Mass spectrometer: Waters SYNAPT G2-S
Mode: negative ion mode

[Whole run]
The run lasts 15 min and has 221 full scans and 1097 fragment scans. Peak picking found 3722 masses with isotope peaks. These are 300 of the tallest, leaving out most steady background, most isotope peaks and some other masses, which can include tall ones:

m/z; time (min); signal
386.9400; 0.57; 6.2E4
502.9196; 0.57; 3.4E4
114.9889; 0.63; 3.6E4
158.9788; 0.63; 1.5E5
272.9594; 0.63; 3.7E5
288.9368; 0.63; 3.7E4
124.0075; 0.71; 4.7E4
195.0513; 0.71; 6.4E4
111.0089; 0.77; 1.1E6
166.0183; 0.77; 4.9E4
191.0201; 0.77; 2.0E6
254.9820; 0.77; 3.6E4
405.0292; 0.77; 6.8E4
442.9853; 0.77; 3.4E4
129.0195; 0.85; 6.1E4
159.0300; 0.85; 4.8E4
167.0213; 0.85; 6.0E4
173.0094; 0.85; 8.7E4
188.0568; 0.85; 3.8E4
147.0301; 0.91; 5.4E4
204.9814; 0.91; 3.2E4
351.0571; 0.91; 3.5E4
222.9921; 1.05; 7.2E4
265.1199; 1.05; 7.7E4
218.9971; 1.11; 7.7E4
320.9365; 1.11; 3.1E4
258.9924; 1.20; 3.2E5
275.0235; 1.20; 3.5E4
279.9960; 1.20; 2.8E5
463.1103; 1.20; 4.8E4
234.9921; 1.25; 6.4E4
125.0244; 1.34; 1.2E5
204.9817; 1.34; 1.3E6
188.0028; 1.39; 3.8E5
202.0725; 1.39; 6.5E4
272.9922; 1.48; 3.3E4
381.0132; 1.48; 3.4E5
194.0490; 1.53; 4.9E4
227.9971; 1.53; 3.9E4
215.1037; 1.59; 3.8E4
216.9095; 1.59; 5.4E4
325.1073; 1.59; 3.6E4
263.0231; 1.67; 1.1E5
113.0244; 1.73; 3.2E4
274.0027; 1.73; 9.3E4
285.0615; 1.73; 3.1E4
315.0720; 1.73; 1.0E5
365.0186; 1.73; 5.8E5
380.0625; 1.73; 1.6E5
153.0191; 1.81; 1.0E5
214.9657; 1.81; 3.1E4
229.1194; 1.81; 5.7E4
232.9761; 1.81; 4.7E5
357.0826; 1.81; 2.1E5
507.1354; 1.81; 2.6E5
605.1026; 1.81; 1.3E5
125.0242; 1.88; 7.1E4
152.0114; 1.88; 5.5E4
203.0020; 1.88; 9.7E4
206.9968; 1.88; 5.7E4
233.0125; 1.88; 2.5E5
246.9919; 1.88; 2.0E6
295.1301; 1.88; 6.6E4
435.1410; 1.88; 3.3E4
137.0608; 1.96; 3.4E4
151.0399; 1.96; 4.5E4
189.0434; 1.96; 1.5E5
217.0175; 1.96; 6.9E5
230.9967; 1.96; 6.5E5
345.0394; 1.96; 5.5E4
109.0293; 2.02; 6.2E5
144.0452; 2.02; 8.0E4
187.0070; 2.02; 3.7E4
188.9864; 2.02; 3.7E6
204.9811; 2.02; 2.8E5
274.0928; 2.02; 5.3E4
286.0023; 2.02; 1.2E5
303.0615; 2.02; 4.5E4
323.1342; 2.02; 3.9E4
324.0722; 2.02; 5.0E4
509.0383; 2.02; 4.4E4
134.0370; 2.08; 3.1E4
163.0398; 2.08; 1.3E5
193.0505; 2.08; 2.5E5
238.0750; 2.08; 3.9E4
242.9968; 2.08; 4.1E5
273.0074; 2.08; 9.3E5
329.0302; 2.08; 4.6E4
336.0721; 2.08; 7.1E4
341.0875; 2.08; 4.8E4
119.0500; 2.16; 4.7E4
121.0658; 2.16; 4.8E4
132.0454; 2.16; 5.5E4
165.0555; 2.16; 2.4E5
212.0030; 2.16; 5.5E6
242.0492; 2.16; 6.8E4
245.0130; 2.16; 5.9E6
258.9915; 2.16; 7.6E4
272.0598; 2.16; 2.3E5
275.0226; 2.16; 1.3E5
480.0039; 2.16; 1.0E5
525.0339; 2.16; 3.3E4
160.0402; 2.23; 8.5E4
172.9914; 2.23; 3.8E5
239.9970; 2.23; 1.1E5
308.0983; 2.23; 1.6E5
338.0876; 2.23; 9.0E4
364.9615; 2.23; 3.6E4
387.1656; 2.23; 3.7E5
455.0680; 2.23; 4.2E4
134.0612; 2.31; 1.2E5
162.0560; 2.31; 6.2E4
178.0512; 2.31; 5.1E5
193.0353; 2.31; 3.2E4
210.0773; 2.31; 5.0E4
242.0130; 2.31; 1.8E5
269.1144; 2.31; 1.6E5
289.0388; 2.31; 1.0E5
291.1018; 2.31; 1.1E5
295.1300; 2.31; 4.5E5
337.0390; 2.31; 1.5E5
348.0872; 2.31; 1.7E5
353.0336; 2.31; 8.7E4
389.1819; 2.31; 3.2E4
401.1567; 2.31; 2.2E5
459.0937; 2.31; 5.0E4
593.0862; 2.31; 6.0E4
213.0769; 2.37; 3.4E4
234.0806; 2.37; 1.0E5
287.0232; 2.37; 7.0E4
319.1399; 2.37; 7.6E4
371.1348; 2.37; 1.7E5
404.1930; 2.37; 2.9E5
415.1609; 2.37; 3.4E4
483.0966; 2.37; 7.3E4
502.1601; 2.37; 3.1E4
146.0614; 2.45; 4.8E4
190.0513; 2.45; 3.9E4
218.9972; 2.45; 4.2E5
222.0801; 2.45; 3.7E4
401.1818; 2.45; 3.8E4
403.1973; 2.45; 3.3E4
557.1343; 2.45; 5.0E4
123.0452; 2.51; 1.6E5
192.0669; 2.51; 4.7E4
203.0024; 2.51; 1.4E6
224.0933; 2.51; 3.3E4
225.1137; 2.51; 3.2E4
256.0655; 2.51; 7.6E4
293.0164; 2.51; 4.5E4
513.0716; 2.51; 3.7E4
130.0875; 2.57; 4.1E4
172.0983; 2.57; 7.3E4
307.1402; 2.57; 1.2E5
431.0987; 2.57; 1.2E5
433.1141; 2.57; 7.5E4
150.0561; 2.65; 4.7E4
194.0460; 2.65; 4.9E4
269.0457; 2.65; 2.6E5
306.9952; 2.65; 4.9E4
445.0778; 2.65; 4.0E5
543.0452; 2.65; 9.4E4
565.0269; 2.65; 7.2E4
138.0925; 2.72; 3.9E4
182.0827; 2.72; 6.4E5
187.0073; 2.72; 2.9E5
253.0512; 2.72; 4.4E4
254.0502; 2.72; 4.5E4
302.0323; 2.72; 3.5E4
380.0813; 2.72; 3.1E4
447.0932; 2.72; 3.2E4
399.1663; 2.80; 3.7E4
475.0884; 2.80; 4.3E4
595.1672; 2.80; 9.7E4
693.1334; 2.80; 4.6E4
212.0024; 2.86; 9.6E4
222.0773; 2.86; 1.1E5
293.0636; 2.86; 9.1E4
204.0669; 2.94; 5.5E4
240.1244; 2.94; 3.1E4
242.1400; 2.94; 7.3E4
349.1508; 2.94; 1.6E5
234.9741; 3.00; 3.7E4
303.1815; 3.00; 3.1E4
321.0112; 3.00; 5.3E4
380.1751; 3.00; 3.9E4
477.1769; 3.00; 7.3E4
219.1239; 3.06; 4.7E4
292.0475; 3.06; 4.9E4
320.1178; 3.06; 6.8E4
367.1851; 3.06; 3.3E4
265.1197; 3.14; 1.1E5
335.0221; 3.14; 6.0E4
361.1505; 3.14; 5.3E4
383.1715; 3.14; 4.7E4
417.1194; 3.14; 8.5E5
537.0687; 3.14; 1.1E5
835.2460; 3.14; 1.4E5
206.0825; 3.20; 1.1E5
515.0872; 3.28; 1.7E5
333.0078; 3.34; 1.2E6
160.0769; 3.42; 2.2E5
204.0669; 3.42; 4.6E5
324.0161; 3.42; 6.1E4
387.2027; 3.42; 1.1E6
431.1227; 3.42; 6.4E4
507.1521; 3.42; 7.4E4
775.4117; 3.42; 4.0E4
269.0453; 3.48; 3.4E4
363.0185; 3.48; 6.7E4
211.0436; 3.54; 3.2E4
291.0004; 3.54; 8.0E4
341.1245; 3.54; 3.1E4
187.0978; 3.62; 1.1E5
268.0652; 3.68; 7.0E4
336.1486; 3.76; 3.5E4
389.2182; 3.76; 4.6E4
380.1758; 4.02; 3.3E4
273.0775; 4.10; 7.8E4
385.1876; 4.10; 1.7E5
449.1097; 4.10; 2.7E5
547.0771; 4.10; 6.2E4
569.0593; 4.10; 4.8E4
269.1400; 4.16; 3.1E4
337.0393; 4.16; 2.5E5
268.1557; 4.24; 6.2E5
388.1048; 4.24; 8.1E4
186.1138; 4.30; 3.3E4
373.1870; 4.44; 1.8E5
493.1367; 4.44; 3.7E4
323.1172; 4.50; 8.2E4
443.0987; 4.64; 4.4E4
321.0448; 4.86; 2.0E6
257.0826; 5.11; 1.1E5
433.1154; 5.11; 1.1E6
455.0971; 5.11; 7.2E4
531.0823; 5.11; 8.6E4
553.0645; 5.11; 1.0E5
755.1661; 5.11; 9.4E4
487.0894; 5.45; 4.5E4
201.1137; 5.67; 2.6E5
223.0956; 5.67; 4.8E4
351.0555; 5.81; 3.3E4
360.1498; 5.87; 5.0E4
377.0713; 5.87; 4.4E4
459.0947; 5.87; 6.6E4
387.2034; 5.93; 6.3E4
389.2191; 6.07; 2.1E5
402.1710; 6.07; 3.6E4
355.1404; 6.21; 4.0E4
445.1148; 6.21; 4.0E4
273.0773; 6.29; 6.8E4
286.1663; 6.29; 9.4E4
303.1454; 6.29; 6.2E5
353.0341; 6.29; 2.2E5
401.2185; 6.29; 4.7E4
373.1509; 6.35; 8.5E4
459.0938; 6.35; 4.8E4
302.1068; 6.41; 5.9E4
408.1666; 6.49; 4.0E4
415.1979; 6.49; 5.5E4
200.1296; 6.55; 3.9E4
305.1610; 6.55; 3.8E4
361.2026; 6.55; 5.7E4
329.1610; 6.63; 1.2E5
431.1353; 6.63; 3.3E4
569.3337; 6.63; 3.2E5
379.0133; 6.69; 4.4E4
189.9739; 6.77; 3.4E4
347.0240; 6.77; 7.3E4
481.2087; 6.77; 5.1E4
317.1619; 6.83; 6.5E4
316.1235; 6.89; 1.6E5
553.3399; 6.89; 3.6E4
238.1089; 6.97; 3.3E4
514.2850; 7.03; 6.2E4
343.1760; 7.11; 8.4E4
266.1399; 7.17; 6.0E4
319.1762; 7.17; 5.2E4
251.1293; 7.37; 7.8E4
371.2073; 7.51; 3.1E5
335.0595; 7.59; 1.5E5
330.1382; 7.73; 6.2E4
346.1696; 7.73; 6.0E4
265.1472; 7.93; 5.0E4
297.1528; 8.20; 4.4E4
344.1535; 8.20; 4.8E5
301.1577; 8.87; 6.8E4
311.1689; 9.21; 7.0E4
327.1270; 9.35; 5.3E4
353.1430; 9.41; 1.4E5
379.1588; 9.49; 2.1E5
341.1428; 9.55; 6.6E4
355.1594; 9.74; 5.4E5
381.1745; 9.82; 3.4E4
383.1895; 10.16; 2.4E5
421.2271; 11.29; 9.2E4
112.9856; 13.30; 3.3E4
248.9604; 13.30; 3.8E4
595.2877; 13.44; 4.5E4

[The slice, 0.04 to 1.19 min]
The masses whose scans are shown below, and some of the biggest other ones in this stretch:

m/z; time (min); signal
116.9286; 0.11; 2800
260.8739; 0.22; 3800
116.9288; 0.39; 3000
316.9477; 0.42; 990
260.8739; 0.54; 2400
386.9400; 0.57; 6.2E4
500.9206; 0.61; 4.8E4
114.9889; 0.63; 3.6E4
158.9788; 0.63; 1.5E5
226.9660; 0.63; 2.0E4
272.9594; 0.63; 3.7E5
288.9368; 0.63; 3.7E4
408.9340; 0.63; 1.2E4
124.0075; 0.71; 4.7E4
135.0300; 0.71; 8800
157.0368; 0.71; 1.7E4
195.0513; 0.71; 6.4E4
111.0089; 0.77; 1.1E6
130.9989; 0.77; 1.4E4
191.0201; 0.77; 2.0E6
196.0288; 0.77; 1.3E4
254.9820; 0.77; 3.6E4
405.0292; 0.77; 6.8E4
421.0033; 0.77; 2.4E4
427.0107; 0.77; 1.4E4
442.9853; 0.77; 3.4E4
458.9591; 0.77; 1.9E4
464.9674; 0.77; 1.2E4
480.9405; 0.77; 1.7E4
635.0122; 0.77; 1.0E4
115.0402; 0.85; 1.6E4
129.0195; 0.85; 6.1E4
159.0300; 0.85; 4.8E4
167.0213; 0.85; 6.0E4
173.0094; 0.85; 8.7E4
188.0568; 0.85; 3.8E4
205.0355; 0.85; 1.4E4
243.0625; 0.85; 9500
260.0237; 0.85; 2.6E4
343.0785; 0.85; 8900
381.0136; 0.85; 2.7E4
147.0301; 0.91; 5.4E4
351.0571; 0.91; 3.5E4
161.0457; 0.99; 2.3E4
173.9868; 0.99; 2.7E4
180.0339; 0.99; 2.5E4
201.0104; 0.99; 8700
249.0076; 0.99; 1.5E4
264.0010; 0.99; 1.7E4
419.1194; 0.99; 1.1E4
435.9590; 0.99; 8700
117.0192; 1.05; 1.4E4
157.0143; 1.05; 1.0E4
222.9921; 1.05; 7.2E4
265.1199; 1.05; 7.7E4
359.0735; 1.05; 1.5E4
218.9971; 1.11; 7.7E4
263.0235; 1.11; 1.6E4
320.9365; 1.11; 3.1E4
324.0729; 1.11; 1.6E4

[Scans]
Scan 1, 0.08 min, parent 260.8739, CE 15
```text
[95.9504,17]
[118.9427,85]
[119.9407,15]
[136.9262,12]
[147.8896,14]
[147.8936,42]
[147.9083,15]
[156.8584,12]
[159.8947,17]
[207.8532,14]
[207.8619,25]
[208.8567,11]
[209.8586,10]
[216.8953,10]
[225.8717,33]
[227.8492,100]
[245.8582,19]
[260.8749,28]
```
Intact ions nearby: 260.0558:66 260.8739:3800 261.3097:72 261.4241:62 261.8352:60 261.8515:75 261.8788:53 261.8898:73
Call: Reads as inorganic or metal-containing ion. This scan alone may not settle the call.

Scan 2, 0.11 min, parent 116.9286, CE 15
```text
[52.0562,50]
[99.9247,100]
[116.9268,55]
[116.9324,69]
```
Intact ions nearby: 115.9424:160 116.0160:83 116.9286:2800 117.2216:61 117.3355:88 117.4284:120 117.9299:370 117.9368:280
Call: Reads as inorganic or metal-containing ion. This scan alone may not settle the call.

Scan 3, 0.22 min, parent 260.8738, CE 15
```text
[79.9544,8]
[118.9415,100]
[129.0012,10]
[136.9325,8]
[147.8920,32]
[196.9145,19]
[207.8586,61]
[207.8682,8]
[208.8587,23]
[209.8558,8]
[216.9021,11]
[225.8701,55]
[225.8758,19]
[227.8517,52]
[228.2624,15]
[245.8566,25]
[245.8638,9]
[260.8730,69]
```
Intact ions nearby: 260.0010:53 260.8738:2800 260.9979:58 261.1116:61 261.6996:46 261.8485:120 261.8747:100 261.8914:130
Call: Reads as inorganic or metal-containing ion.

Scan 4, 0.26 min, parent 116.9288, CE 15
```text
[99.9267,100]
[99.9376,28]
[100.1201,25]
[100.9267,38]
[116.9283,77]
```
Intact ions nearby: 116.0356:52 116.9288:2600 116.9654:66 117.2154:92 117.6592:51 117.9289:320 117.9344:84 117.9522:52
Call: Reads as inorganic or metal-containing ion. This scan alone may not settle the call.

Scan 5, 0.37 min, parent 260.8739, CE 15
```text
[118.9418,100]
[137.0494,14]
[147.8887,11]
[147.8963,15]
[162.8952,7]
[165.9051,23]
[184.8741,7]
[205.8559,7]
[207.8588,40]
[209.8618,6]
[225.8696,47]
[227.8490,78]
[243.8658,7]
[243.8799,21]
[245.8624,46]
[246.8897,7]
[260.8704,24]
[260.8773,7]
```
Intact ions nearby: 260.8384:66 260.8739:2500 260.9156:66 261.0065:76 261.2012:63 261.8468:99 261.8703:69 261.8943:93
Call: Reads as inorganic or metal-containing ion.

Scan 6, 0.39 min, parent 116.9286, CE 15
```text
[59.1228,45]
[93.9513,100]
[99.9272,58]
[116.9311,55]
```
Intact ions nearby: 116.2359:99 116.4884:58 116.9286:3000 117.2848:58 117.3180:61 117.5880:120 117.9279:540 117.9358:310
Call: Reads as inorganic or metal-containing ion. This scan alone may not settle the call.

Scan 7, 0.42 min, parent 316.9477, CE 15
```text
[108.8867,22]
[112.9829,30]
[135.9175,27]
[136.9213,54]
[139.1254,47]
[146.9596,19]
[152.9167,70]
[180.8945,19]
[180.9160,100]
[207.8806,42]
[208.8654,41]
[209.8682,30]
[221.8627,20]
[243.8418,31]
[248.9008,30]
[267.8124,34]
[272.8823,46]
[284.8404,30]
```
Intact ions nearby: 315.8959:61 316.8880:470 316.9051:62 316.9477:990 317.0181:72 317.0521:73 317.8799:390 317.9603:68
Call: Not annotated. The spectrum may be mixed.

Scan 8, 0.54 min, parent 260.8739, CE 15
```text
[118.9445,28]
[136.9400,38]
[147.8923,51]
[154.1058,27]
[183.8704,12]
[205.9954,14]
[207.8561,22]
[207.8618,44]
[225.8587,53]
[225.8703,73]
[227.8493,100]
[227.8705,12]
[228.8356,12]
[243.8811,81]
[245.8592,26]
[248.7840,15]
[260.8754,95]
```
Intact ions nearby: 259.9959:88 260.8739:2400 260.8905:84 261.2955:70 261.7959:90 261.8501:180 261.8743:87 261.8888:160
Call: Reads as inorganic or metal-containing ion. This scan alone may not settle the call.

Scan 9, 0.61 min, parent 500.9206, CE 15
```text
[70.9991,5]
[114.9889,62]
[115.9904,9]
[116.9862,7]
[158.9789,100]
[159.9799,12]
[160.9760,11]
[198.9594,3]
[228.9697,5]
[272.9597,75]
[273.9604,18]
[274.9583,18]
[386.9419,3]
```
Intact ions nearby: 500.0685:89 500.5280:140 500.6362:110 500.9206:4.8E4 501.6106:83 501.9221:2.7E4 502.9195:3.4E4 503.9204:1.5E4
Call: Reads as inorganic or metal-containing ion.

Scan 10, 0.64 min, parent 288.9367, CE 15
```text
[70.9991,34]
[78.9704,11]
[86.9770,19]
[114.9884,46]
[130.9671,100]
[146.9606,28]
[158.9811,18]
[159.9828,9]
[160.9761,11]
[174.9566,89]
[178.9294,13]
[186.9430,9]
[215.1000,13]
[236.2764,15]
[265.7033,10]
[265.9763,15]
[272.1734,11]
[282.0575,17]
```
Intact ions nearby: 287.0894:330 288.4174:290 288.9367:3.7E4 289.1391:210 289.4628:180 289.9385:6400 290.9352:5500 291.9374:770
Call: Reads as inorganic or metal-containing ion. This scan alone may not settle the call.

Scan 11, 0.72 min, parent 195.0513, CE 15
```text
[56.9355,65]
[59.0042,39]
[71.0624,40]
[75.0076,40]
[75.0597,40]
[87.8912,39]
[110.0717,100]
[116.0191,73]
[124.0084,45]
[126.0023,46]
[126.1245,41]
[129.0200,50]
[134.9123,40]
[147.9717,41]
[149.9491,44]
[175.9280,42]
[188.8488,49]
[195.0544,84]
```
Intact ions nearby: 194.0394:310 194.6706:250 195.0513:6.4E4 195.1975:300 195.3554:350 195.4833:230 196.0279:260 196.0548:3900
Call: Best ion formula, uncertain: C6H11O7-. This scan alone may not settle the call. Much of the strong signal is not assigned to this ion.

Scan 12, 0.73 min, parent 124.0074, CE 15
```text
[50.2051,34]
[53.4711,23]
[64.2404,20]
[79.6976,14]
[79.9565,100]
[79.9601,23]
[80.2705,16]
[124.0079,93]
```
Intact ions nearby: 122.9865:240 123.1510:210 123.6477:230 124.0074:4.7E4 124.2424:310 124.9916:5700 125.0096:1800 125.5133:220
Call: The ion is C2H6NO3S-. This scan alone may not settle the call.

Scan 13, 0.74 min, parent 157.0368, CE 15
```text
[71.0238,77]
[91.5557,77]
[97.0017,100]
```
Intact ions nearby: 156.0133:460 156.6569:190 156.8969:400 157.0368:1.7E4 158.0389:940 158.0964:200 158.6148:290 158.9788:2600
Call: Best ion formula, uncertain: C4H5N4O3-. This scan alone may not settle the call. Much of the strong signal is not assigned to this ion.

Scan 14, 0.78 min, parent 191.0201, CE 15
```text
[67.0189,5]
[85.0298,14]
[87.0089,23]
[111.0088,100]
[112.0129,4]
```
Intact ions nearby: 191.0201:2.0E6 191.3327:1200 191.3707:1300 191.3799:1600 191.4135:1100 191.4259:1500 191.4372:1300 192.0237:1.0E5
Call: [M-H]- of Citric acid (C6H8O7); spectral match. O=C(O)CC(O)(CC(=O)O)C(=O)O. Class: Organic acids and derivatives / Carboxylic acids and derivatives.
Peaks:
85.0298 C4H5O2-
87.0089 C3H3O3-
111.0088 C5H3O3-

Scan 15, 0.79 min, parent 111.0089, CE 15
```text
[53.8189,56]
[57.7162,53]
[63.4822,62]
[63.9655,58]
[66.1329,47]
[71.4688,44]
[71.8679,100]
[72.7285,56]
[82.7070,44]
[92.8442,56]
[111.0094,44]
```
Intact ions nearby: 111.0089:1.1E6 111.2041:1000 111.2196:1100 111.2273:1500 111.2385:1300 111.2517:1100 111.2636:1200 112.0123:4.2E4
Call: Comes out with scan 14, whose fragments include this mass, so it may be a piece formed before the scan. Going by this scan only: Best ion formula, uncertain: C5H3O3-. Possibly formed in the source. Much of the strong signal is not assigned to this ion.

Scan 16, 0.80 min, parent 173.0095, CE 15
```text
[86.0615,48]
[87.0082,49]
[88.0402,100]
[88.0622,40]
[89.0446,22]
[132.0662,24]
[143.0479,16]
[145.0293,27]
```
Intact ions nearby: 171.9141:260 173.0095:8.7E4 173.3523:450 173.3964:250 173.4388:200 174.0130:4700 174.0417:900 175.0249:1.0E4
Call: Best ion formula, uncertain: C6H5O6-. Much of the strong signal is not assigned to this ion.

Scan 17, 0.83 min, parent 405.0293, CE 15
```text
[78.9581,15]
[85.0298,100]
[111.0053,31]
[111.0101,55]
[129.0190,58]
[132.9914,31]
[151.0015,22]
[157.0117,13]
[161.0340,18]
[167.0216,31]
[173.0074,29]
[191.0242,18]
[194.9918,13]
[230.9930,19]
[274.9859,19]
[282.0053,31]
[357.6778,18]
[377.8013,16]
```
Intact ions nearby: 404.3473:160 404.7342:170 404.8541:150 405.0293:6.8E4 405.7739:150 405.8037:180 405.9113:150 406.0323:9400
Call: Comes out with scan 14, and together they fit one molecule, C6H8O7, as [M-H]- there and [2M+Na-2H]- here. Without that clue: Formula candidates: C10H17N2O11S2- 0.10.

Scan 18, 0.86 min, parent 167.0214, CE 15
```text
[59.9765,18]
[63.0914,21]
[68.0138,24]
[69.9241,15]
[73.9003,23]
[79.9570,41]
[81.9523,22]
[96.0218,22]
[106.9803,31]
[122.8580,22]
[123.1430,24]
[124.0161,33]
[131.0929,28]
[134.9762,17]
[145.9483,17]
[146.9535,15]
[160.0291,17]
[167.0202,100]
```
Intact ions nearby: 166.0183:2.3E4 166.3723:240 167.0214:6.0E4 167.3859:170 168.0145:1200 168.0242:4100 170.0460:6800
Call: The ion is C5H3N4O3-. This scan alone may not settle the call. Much of the strong signal is not assigned to this ion.

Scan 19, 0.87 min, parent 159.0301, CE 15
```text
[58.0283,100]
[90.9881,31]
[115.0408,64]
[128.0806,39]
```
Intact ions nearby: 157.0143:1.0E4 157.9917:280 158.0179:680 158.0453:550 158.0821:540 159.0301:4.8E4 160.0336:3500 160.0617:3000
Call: Best ion formula, uncertain: C6H7O5-. Much of the strong signal is not assigned to this ion.

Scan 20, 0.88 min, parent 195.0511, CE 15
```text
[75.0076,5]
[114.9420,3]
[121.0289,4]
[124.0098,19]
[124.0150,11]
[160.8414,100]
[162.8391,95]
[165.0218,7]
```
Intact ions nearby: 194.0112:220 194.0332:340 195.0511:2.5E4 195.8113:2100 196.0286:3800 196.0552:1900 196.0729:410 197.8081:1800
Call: Best ion formula, uncertain: C6H11O7-. This scan alone may not settle the call. Much of the strong signal is not assigned to this ion.

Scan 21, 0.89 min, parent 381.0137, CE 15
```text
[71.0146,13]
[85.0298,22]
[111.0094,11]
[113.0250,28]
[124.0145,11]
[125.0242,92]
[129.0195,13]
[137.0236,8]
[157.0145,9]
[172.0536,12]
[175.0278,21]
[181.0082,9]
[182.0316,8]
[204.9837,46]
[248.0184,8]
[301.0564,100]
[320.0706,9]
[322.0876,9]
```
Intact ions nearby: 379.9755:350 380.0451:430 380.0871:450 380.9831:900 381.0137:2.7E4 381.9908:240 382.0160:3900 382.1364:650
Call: Best ion formula, uncertain: C12H13O12S-.
Peaks:
71.0146 C3H3O2-
85.0298 C4H5O2-
111.0094 C5H3O3-
113.0250 C5H5O3-
125.0242 C6H5O3-
129.0195 C5H5O4-
137.0236 C7H5O3-
157.0145 C6H5O5-
301.0564 C12H13O9-

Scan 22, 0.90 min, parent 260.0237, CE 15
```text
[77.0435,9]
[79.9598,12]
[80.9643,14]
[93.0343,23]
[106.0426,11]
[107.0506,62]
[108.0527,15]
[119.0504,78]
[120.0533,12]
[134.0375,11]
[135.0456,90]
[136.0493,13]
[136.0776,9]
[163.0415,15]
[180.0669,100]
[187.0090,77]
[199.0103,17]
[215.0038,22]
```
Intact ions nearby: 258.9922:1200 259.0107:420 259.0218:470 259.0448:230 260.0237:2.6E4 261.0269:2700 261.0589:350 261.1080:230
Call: Likely formula C9H11NO6S ([M-H]-, ion C9H10NO6S-).
Peaks:
80.9643 HO3S-
93.0343 C6H5O-
107.0506 C7H7O-
119.0504 C8H7O-
135.0456 C8H7O2-
136.0776 C8H10NO-
163.0415 C9H7O3-
180.0669 C9H10NO3-
215.0038 C8H7O5S-
Candidates for C9H11NO6S [M-H]-, with the chance of each:
tyrosine O-sulfate, NC(Cc1ccc(OS(=O)(=O)O)cc1)C(=O)O: 0.38
N-sulfotyrosine, O=C(O)C(Cc1ccc(O)cc1)NS(=O)(=O)O: 0.08
2-amino-3-(4-hydroxy-3-sulfophenyl)propanoic acid, NC(Cc1ccc(O)c(S(=O)(=O)O)c1)C(=O)O: 0.06
none of these: 0.48

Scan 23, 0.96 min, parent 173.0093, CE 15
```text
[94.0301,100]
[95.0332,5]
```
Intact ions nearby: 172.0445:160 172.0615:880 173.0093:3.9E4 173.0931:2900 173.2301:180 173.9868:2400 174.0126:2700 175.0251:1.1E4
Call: The ion is C6H5O6-. This scan alone may not settle the call. Much of the strong signal is not assigned to this ion.

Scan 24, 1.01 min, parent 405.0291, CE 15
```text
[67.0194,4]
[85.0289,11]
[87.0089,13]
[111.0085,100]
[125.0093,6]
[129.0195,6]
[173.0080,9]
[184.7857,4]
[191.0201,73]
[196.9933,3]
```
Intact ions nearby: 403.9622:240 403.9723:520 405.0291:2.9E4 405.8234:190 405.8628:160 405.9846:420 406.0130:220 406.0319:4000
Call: This mass peaks at the same time as that of scan 14, and together they fit one molecule, C6H8O7, as [M-H]- there and [2M+Na-2H]- here. From this scan alone: Formula candidates: C10H17N2O11S2- 0.13.

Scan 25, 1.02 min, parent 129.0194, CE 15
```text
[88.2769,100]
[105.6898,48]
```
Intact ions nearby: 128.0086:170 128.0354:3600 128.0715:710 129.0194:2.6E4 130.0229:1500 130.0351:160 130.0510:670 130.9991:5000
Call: Best ion formula, uncertain: C5H5O4-. Another ion of the same compound would help confirm this. Much of the strong signal is not assigned to this ion.

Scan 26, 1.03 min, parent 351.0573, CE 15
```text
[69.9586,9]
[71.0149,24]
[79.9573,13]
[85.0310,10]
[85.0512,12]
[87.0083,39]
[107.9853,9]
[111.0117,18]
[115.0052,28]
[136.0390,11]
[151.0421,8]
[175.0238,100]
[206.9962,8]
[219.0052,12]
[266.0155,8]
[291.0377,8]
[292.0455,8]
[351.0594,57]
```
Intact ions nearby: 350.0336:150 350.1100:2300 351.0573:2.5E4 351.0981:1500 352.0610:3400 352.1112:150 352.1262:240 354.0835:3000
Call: Best ion formula, uncertain: C12H15O12-.
Peaks:
71.0149 C3H3O2-
85.0310 C4H5O2-
87.0083 C3H3O3-
115.0052 C4H3O4-
175.0238 C6H7O6-
291.0377 C10H11O10-
351.0594 C12H15O12- (precursor)

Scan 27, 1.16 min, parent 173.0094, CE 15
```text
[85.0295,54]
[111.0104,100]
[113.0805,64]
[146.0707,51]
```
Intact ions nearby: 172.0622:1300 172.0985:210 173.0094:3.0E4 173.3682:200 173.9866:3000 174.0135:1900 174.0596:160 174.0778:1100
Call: The ion is C6H5O6-. This scan alone may not settle the call. Much of the strong signal is not assigned to this ion.

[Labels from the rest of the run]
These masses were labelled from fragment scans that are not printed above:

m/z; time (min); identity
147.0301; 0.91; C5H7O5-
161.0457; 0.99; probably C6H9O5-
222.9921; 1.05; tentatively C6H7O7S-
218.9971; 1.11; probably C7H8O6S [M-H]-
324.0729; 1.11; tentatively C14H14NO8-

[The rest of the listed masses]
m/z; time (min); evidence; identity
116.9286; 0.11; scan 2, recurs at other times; probably an inorganic or metal-containing ion (perhaps background, or a peak's tail)
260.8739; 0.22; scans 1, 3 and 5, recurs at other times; probably an inorganic or metal-containing ion (perhaps background, or a peak's tail)
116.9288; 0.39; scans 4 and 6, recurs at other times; probably an inorganic or metal-containing ion (perhaps background, or a peak's tail)
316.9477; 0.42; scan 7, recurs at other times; unassigned (perhaps background, or a peak's tail)
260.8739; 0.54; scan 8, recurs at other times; probably an inorganic or metal-containing ion (perhaps background, or a peak's tail)
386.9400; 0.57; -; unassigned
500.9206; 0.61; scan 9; probably an inorganic or metal-containing ion
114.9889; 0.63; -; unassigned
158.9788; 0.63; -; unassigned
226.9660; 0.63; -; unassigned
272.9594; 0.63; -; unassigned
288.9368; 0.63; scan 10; probably an inorganic or metal-containing ion
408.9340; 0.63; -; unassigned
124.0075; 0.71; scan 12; probably C2H6NO3S-
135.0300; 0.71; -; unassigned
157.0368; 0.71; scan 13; tentatively C4H5N4O3- (the spectrum may be mixed)
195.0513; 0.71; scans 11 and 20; tentatively C6H11O7- (the spectrum may be mixed)
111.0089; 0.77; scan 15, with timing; C5H3O3-, probably an in-source fragment of the molecule that gives 191.0201 (putatively Citric acid)
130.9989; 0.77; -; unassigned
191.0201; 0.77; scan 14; putatively Citric acid, C6H8O7 [M-H]-
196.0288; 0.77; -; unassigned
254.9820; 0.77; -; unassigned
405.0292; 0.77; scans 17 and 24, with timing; probably [2M+Na-2H]- of the molecule that gives 191.0201 (putatively Citric acid)
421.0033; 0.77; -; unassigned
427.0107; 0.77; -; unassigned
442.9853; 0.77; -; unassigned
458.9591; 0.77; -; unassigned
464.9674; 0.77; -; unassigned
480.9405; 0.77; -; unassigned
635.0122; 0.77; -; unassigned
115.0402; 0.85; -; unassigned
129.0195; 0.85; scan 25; tentatively C5H5O4- (the spectrum may be mixed)
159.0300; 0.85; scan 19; tentatively C6H7O5- (the spectrum may be mixed)
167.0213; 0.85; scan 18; probably C5H3N4O3- (the spectrum may be mixed)
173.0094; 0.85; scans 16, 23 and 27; tentatively C6H5O6- (the spectrum may be mixed)
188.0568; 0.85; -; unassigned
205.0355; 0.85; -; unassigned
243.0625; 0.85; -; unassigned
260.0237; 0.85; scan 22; probably C9H11NO6S [M-H]-
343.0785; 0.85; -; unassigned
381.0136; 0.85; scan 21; tentatively C12H13O12S-
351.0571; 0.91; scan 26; tentatively C12H15O12-
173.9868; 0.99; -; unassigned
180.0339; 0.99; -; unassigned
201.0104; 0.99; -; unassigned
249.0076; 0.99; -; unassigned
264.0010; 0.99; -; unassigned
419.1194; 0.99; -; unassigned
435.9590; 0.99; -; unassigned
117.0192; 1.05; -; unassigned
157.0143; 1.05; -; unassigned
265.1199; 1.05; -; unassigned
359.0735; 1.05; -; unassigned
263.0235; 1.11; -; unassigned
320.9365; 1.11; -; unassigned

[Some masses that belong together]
- At 0.77 min, 3 masses probably come from one molecule, putatively Citric acid (C6H8O7): 191.0201 [M-H]-, 405.0292 [2M+Na-2H]- and 111.0089 fragment.